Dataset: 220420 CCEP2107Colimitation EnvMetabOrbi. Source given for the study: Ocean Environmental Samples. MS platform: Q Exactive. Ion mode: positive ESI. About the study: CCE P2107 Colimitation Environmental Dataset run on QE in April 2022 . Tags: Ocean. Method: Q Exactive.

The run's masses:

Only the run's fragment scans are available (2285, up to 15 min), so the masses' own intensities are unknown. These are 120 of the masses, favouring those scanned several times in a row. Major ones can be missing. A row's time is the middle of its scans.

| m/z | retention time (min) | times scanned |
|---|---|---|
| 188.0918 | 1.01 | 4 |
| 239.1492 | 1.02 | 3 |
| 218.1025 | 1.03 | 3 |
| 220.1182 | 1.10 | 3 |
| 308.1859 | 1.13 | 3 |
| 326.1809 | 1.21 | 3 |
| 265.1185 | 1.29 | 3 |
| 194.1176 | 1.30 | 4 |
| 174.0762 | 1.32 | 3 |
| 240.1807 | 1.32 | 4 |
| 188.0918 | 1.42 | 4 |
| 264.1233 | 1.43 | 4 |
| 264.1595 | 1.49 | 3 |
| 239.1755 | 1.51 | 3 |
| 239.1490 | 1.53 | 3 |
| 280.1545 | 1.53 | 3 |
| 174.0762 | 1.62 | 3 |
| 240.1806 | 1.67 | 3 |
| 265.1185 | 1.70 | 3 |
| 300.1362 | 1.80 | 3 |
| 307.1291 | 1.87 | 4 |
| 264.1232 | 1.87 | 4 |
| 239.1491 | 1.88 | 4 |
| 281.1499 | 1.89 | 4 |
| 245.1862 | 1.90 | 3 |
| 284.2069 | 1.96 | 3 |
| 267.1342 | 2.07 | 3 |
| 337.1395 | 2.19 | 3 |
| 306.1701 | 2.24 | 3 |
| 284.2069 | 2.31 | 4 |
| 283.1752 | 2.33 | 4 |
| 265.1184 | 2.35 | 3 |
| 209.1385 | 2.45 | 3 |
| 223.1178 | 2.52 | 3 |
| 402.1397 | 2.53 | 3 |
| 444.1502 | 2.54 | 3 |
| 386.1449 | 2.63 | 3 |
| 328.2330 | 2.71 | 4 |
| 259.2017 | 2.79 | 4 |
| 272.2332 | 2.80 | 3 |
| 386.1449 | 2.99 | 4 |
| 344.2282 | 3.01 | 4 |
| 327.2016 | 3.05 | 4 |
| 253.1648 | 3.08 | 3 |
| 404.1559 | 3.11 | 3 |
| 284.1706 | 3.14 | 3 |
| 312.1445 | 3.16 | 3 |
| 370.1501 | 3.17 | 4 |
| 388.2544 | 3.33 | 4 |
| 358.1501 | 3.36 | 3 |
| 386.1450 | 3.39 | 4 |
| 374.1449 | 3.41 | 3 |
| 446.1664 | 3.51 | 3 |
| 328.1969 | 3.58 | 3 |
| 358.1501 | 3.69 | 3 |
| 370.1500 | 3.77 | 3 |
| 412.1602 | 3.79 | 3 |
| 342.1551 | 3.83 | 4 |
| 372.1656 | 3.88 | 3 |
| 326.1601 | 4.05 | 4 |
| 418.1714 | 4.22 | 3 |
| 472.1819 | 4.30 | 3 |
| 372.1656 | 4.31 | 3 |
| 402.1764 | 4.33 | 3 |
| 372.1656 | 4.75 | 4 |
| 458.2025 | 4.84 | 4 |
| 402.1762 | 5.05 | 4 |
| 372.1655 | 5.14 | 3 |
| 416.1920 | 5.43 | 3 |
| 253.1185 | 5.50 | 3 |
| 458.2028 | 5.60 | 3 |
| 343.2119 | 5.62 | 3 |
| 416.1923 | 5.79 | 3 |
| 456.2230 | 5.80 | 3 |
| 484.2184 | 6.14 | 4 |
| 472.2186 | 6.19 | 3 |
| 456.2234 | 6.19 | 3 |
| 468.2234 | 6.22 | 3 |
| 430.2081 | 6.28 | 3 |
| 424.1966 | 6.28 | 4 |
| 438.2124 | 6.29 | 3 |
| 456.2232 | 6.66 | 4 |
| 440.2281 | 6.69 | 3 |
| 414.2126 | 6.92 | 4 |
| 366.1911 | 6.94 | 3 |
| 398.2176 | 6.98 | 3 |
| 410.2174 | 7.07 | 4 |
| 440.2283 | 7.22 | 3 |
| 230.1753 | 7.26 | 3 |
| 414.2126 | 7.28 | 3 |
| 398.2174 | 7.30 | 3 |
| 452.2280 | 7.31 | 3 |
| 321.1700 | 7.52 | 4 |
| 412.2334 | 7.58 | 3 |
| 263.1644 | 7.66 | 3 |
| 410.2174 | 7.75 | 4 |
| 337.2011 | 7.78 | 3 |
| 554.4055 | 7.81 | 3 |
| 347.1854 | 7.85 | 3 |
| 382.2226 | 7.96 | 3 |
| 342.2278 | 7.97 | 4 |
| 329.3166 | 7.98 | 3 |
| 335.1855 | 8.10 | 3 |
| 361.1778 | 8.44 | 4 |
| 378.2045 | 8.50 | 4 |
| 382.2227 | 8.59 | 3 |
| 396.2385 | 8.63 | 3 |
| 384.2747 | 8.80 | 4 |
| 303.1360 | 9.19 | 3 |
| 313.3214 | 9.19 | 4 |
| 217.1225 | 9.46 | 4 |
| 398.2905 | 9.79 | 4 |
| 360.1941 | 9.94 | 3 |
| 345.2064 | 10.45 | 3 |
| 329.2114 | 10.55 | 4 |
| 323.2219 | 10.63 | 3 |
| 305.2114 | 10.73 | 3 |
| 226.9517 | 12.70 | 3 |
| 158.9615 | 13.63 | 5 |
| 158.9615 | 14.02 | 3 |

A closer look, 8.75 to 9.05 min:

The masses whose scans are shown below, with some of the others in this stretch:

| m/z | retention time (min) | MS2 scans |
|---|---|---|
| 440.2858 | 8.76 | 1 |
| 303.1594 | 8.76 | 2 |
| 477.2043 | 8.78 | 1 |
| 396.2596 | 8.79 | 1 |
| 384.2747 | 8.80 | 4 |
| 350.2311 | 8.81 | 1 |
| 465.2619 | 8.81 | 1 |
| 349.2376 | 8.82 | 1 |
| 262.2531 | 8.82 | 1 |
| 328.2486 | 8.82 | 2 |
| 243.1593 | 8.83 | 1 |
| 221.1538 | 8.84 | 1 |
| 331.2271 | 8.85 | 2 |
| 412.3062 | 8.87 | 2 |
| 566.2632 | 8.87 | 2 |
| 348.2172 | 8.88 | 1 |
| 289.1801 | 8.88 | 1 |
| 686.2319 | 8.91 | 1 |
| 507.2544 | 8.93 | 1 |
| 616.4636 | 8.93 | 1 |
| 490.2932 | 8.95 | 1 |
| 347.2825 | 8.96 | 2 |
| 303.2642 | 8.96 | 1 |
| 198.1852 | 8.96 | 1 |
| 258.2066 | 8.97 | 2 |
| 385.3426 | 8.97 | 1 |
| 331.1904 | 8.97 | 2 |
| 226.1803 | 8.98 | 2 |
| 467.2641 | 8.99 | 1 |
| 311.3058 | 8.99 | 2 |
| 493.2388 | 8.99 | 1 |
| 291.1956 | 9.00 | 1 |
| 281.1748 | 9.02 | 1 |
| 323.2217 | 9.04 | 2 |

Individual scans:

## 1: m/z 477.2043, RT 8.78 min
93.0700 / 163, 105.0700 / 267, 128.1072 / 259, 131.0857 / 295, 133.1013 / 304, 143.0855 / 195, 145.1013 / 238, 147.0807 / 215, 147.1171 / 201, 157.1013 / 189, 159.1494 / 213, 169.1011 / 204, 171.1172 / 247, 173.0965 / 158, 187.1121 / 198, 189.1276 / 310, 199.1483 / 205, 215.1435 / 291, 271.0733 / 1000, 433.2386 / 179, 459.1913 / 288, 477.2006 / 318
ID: Fragments with one fitting formula: 171.1172 C13H15+, 169.1011 C13H13+, 159.1494 C8H19N2O+, 157.1013 C12H13+, 147.1171 C11H15+, 145.1013 C11H13+, 143.0855 C11H11+, 131.0857 C10H11+, 128.1072 C7H14NO+, 105.0700 C8H9+, 93.0700 C7H9+.

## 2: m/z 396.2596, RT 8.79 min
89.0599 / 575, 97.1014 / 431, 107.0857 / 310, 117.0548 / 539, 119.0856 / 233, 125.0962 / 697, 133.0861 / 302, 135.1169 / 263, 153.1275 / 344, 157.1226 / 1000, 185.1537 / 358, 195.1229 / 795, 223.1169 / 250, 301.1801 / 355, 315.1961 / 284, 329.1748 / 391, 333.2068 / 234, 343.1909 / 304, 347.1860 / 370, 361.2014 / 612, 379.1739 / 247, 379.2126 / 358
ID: C18H38NO8+; most likely C18H34O8 as [M+NH4]+. No structure assigned.
Peaks:
89.0599 C4H9O2+
97.1014 C7H13+
107.0857 C8H11+
117.0548 C5H9O3+
119.0856 C9H11+
125.0962 C8H13O+
135.1169 C10H15+
153.1275 C10H17O+
157.1226 C9H17O2+
185.1537 C11H21O2+
195.1229 C8H19O5+
223.1169 C9H19O6+

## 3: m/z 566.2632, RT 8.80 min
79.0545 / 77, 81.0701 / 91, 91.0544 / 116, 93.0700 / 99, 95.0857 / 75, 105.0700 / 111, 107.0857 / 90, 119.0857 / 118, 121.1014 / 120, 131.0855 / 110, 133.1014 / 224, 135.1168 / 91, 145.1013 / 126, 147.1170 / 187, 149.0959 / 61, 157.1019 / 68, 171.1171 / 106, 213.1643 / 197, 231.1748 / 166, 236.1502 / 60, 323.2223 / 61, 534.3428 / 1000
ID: Tentative composition C25H44NO11S+.
Peaks:
79.0545 C6H7+
81.0701 C6H9+
91.0544 C7H7+
93.0700 C7H9+
95.0857 C7H11+
105.0700 C8H9+
107.0857 C8H11+
119.0857 C9H11+
121.1014 C9H13+
131.0855 C10H11+
135.1168 C10H15+
145.1013 C11H13+
147.1170 C11H15+
149.0959 C10H13O+
157.1019 C12H13+
171.1171 C13H15+
213.1643 C16H21+
231.1748 C16H23O+
236.1502 C10H22NO5+
323.2223 C19H31O4+

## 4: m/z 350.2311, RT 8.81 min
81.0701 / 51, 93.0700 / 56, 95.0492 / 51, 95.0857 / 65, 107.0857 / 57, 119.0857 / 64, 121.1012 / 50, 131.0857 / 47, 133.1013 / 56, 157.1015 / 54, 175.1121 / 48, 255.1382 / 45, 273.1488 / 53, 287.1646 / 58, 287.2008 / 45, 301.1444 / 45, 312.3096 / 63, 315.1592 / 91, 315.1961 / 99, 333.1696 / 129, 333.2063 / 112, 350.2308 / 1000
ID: Ion formula C18H33NNaO4+; adduct and structure open. This ion alone may not settle the call.
Peaks:
81.0701 C6H9+
93.0700 C7H9+
95.0492 C6H7O+
95.0857 C7H11+
107.0857 C8H11+
119.0857 C9H11+
121.1012 C9H13+
131.0857 C10H11+
157.1015 C12H13+
175.1121 C12H15O+
350.2308 C18H33NNaO4+ precursor

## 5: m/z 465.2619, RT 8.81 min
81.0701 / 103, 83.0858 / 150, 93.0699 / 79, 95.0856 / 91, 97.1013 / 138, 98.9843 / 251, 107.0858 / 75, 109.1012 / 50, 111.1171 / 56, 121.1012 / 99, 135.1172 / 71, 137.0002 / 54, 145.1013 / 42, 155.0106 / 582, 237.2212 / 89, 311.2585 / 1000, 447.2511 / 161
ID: Tentative composition C22H42O8P+.
Peaks:
81.0701 C6H9+
83.0858 C6H11+
93.0699 C7H9+
95.0856 C7H11+
97.1013 C7H13+
98.9843 H4O4P+
107.0858 C8H11+
109.1012 C8H13+
111.1171 C8H15+
121.1012 C9H13+
135.1172 C10H15+
137.0002 C3H6O4P+
145.1013 C11H13+
155.0106 C3H8O5P+
237.2212 C16H29O+
311.2585 C19H35O3+
447.2511 C22H40O7P+

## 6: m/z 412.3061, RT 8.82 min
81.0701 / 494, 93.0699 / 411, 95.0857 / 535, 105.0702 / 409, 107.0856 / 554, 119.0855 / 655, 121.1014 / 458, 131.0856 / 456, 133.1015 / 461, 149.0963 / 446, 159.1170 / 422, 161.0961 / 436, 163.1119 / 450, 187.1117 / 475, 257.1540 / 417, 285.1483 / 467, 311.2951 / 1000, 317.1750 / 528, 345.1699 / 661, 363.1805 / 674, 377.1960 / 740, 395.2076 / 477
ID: C23H42NO5+; most likely C23H38O5 as [M+NH4]+. No structure assigned.
Peaks:
81.0701 C6H9+
93.0699 C7H9+
95.0857 C7H11+
105.0702 C8H9+
107.0856 C8H11+
119.0855 C9H11+
121.1014 C9H13+
131.0856 C10H11+
149.0963 C10H13O+
159.1170 C12H15+
161.0961 C11H13O+
163.1119 C11H15O+
187.1117 C13H15O+
311.2951 C20H39O2+

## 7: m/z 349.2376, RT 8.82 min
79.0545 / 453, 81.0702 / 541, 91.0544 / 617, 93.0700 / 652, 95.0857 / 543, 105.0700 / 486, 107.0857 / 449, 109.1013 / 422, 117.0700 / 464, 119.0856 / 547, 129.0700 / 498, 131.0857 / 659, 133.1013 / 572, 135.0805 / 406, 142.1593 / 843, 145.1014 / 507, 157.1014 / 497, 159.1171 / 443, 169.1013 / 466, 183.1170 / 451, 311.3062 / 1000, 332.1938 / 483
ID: C21H33O4+; most likely C21H32O4 as [M+H]+. No structure assigned.
Peaks:
79.0545 C6H7+
81.0702 C6H9+
91.0544 C7H7+
93.0700 C7H9+
95.0857 C7H11+
105.0700 C8H9+
107.0857 C8H11+
109.1013 C8H13+
117.0700 C9H9+
119.0856 C9H11+
129.0700 C10H9+
131.0857 C10H11+
135.0805 C9H11O+
145.1014 C11H13+
157.1014 C12H13+
159.1171 C12H15+
169.1013 C13H13+
183.1170 C14H15+

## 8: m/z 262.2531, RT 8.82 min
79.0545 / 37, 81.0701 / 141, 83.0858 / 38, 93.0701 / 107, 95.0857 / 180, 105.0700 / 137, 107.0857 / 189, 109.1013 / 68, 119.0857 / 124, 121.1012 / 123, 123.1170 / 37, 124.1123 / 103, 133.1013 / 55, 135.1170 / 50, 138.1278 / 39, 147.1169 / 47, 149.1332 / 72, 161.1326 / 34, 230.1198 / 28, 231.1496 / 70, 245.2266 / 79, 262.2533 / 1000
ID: Ion formula C18H32N+; adduct and structure open.
Peaks:
79.0545 C6H7+
81.0701 C6H9+
83.0858 C6H11+
93.0701 C7H9+
95.0857 C7H11+
105.0700 C8H9+
107.0857 C8H11+
109.1013 C8H13+
119.0857 C9H11+
121.1012 C9H13+
123.1170 C9H15+
124.1123 C8H14N+
135.1170 C10H15+
138.1278 C9H16N+
147.1169 C11H15+
149.1332 C11H17+
161.1326 C12H17+
245.2266 C18H29+
262.2533 C18H32N+ precursor

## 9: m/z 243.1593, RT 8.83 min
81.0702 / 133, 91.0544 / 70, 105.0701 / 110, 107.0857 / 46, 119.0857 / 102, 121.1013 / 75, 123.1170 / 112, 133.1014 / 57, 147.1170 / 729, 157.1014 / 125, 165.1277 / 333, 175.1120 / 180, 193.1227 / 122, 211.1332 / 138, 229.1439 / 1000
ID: A weak lead: FA 12:2;O2 methyl ester, C13H22O4, [M+H]+.
Peaks:
81.0702 C6H9+
91.0544 C7H7+
105.0701 C8H9+
107.0857 C8H11+
119.0857 C9H11+
121.1013 C9H13+
123.1170 C9H15+
147.1170 C11H15+
157.1014 C12H13+
165.1277 C11H17O+
175.1120 C12H15O+
193.1227 C12H17O2+
211.1332 C12H19O3+
229.1439 C12H21O4+

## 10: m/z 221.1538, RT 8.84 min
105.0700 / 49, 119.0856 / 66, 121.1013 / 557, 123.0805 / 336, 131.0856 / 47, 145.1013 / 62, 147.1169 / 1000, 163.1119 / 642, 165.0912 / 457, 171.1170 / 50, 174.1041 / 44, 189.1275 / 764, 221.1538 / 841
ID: Ion formula C14H21O2+; adduct and structure open.
Peaks:
105.0700 C8H9+
119.0856 C9H11+
121.1013 C9H13+
123.0805 C8H11O+
131.0856 C10H11+
145.1013 C11H13+
147.1169 C11H15+
163.1119 C11H15O+
165.0912 C10H13O2+
171.1170 C13H15+
189.1275 C13H17O+
221.1538 C14H21O2+ precursor

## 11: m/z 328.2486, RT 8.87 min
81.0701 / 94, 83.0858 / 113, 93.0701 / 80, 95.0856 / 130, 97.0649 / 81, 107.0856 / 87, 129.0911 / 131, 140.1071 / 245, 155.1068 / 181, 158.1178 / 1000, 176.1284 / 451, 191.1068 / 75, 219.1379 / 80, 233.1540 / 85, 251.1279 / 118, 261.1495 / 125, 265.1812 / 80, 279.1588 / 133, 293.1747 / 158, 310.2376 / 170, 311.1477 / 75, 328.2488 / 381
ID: Likely CC(C)CC1NC(=O)CCCCCCCC(C)OC(=O)CC1O or a close isomer (C18H33NO4, [M+H]+).
Peaks:
81.0701 C6H9+
83.0858 C6H11+
93.0701 C7H9+
95.0856 C7H11+
97.0649 C6H9O+
107.0856 C8H11+
129.0911 C7H13O2+
140.1071 C8H14NO+
155.1068 C9H15O2+
158.1178 C8H16NO2+
176.1284 C8H18NO3+
233.1540 C15H21O2+
310.2376 C18H32NO3+
328.2488 C18H34NO4+ precursor

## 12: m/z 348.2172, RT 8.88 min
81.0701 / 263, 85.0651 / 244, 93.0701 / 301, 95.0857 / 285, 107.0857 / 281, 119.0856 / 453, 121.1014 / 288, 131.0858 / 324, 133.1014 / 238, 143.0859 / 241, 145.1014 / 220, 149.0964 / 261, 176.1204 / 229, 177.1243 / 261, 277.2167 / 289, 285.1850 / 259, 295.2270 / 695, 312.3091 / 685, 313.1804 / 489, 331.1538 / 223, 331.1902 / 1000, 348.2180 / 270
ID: C20H30NO4+; most likely C20H26O4 as [M+NH4]+. No structure assigned.
Peaks:
81.0701 C6H9+
85.0651 C5H9O+
93.0701 C7H9+
95.0857 C7H11+
107.0857 C8H11+
119.0856 C9H11+
121.1014 C9H13+
131.0858 C10H11+
143.0859 C11H11+
145.1014 C11H13+
149.0964 C10H13O+
176.1204 C12H16O+•
277.2167 C18H29O2+
285.1850 C19H25O2+
313.1804 C20H25O3+
331.1902 C20H27O4+
348.2180 C20H30NO4+ precursor

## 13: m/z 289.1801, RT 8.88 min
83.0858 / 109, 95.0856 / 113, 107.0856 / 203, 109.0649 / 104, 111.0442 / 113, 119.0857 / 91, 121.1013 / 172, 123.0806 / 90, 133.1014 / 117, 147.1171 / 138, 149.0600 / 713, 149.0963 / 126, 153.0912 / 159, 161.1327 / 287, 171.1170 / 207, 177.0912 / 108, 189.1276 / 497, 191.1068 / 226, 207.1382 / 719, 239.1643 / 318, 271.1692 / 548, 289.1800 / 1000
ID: Ion formula C18H25O3+; adduct and structure open.
Peaks:
83.0858 C6H11+
95.0856 C7H11+
107.0856 C8H11+
109.0649 C7H9O+
111.0442 C6H7O2+
119.0857 C9H11+
121.1013 C9H13+
123.0806 C8H11O+
147.1171 C11H15+
149.0600 C9H9O2+
149.0963 C10H13O+
153.0912 C9H13O2+
161.1327 C12H17+
171.1170 C13H15+
177.0912 C11H13O2+
189.1276 C13H17O+
191.1068 C12H15O2+
207.1382 C13H19O2+
239.1643 C14H23O3+
271.1692 C18H23O2+
289.1800 C18H25O3+ precursor

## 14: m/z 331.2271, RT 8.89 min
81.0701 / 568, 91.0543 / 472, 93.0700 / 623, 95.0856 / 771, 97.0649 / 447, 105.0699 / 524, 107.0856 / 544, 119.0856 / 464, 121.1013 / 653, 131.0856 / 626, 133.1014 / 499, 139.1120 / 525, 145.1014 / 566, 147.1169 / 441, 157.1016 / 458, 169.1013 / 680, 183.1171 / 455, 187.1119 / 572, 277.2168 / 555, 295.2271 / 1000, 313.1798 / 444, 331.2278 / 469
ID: Ion formula C21H31O3+; adduct and structure open.
Peaks:
81.0701 C6H9+
91.0543 C7H7+
93.0700 C7H9+
95.0856 C7H11+
97.0649 C6H9O+
105.0699 C8H9+
107.0856 C8H11+
119.0856 C9H11+
121.1013 C9H13+
131.0856 C10H11+
139.1120 C9H15O+
145.1014 C11H13+
147.1169 C11H15+
157.1016 C12H13+
169.1013 C13H13+
183.1171 C14H15+
187.1119 C13H15O+
277.2168 C18H29O2+
331.2278 C21H31O3+ precursor

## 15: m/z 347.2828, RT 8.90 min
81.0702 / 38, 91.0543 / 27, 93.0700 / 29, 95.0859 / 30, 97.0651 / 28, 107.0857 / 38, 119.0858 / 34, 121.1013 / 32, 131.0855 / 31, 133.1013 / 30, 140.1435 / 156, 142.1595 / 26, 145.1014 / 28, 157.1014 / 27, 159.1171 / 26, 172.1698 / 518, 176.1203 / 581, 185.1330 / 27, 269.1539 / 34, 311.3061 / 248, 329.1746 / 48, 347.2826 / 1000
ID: Mass differences fit HCl to 311.3061. Fragments with one fitting formula: 172.1698 C10H22NO+, 140.1435 C9H18N+, 131.0855 C10H11+, 121.1013 C9H13+, 119.0858 C9H11+, 107.0857 C8H11+, 95.0859 C7H11+, 93.0700 C7H9+, 81.0702 C6H9+.

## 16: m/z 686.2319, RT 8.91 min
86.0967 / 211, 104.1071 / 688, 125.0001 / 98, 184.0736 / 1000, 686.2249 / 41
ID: Fragments with one fitting formula: 104.1071 C5H14NO+, 86.0967 C5H12N+. Commonly read as 104.1071 (choline), though other structures fit.

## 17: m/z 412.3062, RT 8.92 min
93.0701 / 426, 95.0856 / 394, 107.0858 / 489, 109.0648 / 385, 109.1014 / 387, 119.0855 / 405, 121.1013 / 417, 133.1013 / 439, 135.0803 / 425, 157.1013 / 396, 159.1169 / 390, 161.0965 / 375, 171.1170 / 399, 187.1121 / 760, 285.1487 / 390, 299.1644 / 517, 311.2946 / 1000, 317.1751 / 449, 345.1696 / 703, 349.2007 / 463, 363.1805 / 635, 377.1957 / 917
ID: C23H42NO5+; most likely C23H38O5 as [M+NH4]+. No structure assigned.
Peaks:
93.0701 C7H9+
95.0856 C7H11+
107.0858 C8H11+
109.0648 C7H9O+
109.1014 C8H13+
119.0855 C9H11+
121.1013 C9H13+
135.0803 C9H11O+
157.1013 C12H13+
159.1169 C12H15+
161.0965 C11H13O+
171.1170 C13H15+
187.1121 C13H15O+
311.2946 C20H39O2+

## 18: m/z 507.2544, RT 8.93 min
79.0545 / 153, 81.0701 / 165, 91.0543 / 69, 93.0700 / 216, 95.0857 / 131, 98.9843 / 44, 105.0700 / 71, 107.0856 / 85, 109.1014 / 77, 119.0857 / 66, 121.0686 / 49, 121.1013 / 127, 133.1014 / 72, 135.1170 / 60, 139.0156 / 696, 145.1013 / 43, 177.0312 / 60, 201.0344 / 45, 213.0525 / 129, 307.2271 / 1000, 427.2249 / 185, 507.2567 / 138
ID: Fragments with one fitting formula: 135.1170 C10H15+, 121.1013 C9H13+, 119.0857 C9H11+, 109.1014 C8H13+, 107.0856 C8H11+, 105.0700 C8H9+, 95.0857 C7H11+, 93.0700 C7H9+, 91.0543 C7H7+, 81.0701 C6H9+, 79.0545 C6H7+.

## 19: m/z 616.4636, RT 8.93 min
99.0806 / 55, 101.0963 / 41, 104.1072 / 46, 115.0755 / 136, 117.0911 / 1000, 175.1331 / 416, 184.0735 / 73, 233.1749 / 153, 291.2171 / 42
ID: PPG (10), CC(O)COC(C)COC(C)COC(C)COC(C)COC(C)COC(C)COC(C)COC(C)COC(C)CO or a close isomer (C30H62O11, [M+NH4]+).
Peaks:
99.0806 C6H11O+
101.0963 C6H13O+
115.0755 C6H11O2+
117.0911 C6H13O2+
175.1331 C9H19O3+
233.1749 C12H25O4+
291.2171 C15H31O5+
Ranked candidates for C30H62O11 [M+NH4]+:
PPG (10), CC(O)COC(C)COC(C)COC(C)COC(C)COC(C)COC(C)COC(C)COC(C)COC(C)CO, p=0.47
CC(O)COC(C)COC(C)COC(C)COC(C)COCC(C)OCC(C)OCC(C)OCC(C)OCC(C)O, p=0.10
something else, p=0.43

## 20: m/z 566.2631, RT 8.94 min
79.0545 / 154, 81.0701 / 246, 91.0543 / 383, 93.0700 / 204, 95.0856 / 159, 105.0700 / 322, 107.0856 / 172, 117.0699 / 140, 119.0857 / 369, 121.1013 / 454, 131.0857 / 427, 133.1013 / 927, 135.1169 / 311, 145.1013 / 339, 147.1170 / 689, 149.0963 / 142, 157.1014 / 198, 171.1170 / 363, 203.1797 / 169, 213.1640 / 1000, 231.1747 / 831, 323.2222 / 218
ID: A weak lead: SQMG 16:4, C25H40O11S, [M+NH4]+.
Peaks:
79.0545 C6H7+
81.0701 C6H9+
91.0543 C7H7+
93.0700 C7H9+
95.0856 C7H11+
105.0700 C8H9+
107.0856 C8H11+
117.0699 C9H9+
119.0857 C9H11+
121.1013 C9H13+
131.0857 C10H11+
135.1169 C10H15+
145.1013 C11H13+
147.1170 C11H15+
149.0963 C10H13O+
157.1014 C12H13+
171.1170 C13H15+
203.1797 C15H23+
213.1640 C16H21+
231.1747 C16H23O+
323.2222 C19H31O4+

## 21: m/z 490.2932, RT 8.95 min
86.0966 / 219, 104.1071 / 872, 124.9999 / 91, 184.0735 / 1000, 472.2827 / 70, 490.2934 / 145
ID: LPC 16:3, C24H44NO7P, [M+H]+; lysophosphatidylcholine by its class-specific fragments.
Peaks:
86.0966 C5H12N+
104.1071 C5H14NO+
124.9999 C2H6O4P+
184.0735 C5H15NO4P+
472.2827 C24H43NO6P+
490.2934 C24H45NO7P+ precursor

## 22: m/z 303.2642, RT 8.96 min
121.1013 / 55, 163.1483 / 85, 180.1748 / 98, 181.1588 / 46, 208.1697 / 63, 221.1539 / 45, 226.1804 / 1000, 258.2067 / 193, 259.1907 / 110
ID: Tentative composition C16H35N2O3+.
Peaks:
121.1013 C9H13+
163.1483 C12H19+
208.1697 C13H22NO+
226.1804 C13H24NO2+
258.2067 C14H28NO3+

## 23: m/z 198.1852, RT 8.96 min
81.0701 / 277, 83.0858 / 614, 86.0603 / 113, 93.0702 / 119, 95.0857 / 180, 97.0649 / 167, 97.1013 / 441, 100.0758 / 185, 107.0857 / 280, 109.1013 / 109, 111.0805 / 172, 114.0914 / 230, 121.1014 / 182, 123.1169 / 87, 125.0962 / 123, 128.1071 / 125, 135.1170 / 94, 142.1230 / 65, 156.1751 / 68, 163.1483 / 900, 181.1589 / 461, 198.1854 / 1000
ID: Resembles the [M+H-H2O]+ spectrum of 3-hydroxylauric acid (CCCCCCCCCC(O)CC(=O)O, m/z 199.1693); the precursor differs by +HN -O. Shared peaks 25, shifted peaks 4. That gives C12H24NO+. Likely change: O replaced by NH (such as acid to amide).
Peaks:
81.0701 C6H9+
83.0858 C6H11+
86.0603 C4H8NO+
93.0702 C7H9+
95.0857 C7H11+
97.0649 C6H9O+
97.1013 C7H13+
100.0758 C5H10NO+
107.0857 C8H11+
109.1013 C8H13+
111.0805 C7H11O+
114.0914 C6H12NO+
121.1014 C9H13+
123.1169 C9H15+
125.0962 C8H13O+
128.1071 C7H14NO+
135.1170 C10H15+
142.1230 C8H16NO+
163.1483 C12H19+
181.1589 C12H21O+
198.1854 C12H24NO+ precursor

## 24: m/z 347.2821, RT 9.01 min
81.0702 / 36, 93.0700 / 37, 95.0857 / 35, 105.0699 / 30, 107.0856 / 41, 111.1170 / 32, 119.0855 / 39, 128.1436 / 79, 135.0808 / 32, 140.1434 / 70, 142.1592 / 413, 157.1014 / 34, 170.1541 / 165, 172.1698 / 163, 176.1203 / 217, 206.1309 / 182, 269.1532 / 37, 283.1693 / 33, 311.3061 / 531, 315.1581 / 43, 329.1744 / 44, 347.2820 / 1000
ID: Mass differences fit HCl to 311.3061. Fragments with one fitting formula: 172.1698 C10H22NO+, 170.1541 C10H20NO+, 142.1592 C9H20N+, 140.1434 C9H18N+, 135.0808 C9H11O+, 128.1436 C8H18N+, 119.0855 C9H11+, 111.1170 C8H15+, 107.0856 C8H11+, 105.0699 C8H9+, 95.0857 C7H11+, 93.0700 C7H9+, 81.0702 C6H9+.

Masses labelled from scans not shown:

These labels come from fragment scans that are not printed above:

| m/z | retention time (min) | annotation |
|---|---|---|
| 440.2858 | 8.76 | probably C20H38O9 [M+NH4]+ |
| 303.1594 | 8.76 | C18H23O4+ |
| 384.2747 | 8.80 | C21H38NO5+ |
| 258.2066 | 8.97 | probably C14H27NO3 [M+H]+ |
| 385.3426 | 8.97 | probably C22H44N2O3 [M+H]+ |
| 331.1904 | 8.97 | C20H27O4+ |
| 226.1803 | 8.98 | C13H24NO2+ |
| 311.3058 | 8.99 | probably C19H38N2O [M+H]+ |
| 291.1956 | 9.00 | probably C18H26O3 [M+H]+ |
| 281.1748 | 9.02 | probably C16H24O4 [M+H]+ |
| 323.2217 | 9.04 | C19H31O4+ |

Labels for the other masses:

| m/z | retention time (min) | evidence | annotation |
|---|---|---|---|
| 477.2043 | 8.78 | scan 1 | unknown |
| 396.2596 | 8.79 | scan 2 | probably C18H34O8 [M+NH4]+ |
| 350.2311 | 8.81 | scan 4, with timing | probably [M+Na]+ of the molecule that gives 328.2486 (likely CC(C)CC1NC(=O)CCCCCCCC(C)OC(=O)CC1O or an isomer) |
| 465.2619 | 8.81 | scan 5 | tentatively C22H42O8P+ |
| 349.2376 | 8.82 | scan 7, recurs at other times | probably C21H32O4 [M+H]+ (perhaps background, or a peak's tail) |
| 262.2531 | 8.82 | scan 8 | C18H32N+ |
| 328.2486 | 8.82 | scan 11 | likely CC(C)CC1NC(=O)CCCCCCCC(C)OC(=O)CC1O or an isomer, C18H33NO4 [M+H]+ |
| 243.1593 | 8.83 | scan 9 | tentatively FA 12:2;O2 methyl ester, C13H22O4 [M+H]+ |
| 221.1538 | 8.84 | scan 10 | C14H21O2+ |
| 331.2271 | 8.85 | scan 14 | C21H31O3+ |
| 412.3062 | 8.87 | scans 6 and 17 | probably C23H38O5 [M+NH4]+ |
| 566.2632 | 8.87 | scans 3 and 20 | tentatively SQMG 16:4, C25H40O11S [M+NH4]+ |
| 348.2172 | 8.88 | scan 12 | probably C20H26O4 [M+NH4]+ |
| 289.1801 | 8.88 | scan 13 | C18H25O3+ |
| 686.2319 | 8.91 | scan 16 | unknown |
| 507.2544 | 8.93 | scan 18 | unknown |
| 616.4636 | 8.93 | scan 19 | PPG (10) or an isomer, C30H62O11 [M+NH4]+, usually a lab contaminant |
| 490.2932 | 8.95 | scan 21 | LPC 16:3, C24H44NO7P [M+H]+ |
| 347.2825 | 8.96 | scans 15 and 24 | unknown |
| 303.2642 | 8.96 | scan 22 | tentatively C16H35N2O3+ |
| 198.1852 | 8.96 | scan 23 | C12H24NO+ |
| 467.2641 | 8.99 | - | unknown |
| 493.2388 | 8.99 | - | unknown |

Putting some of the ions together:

- At 8.82 min, 2 masses probably come from one molecule, likely CC(C)CC1NC(=O)CCCCCCCC(C)OC(=O)CC1O or an isomer (C18H33NO4): 328.2486 [M+H]+ and 350.2311 [M+Na]+.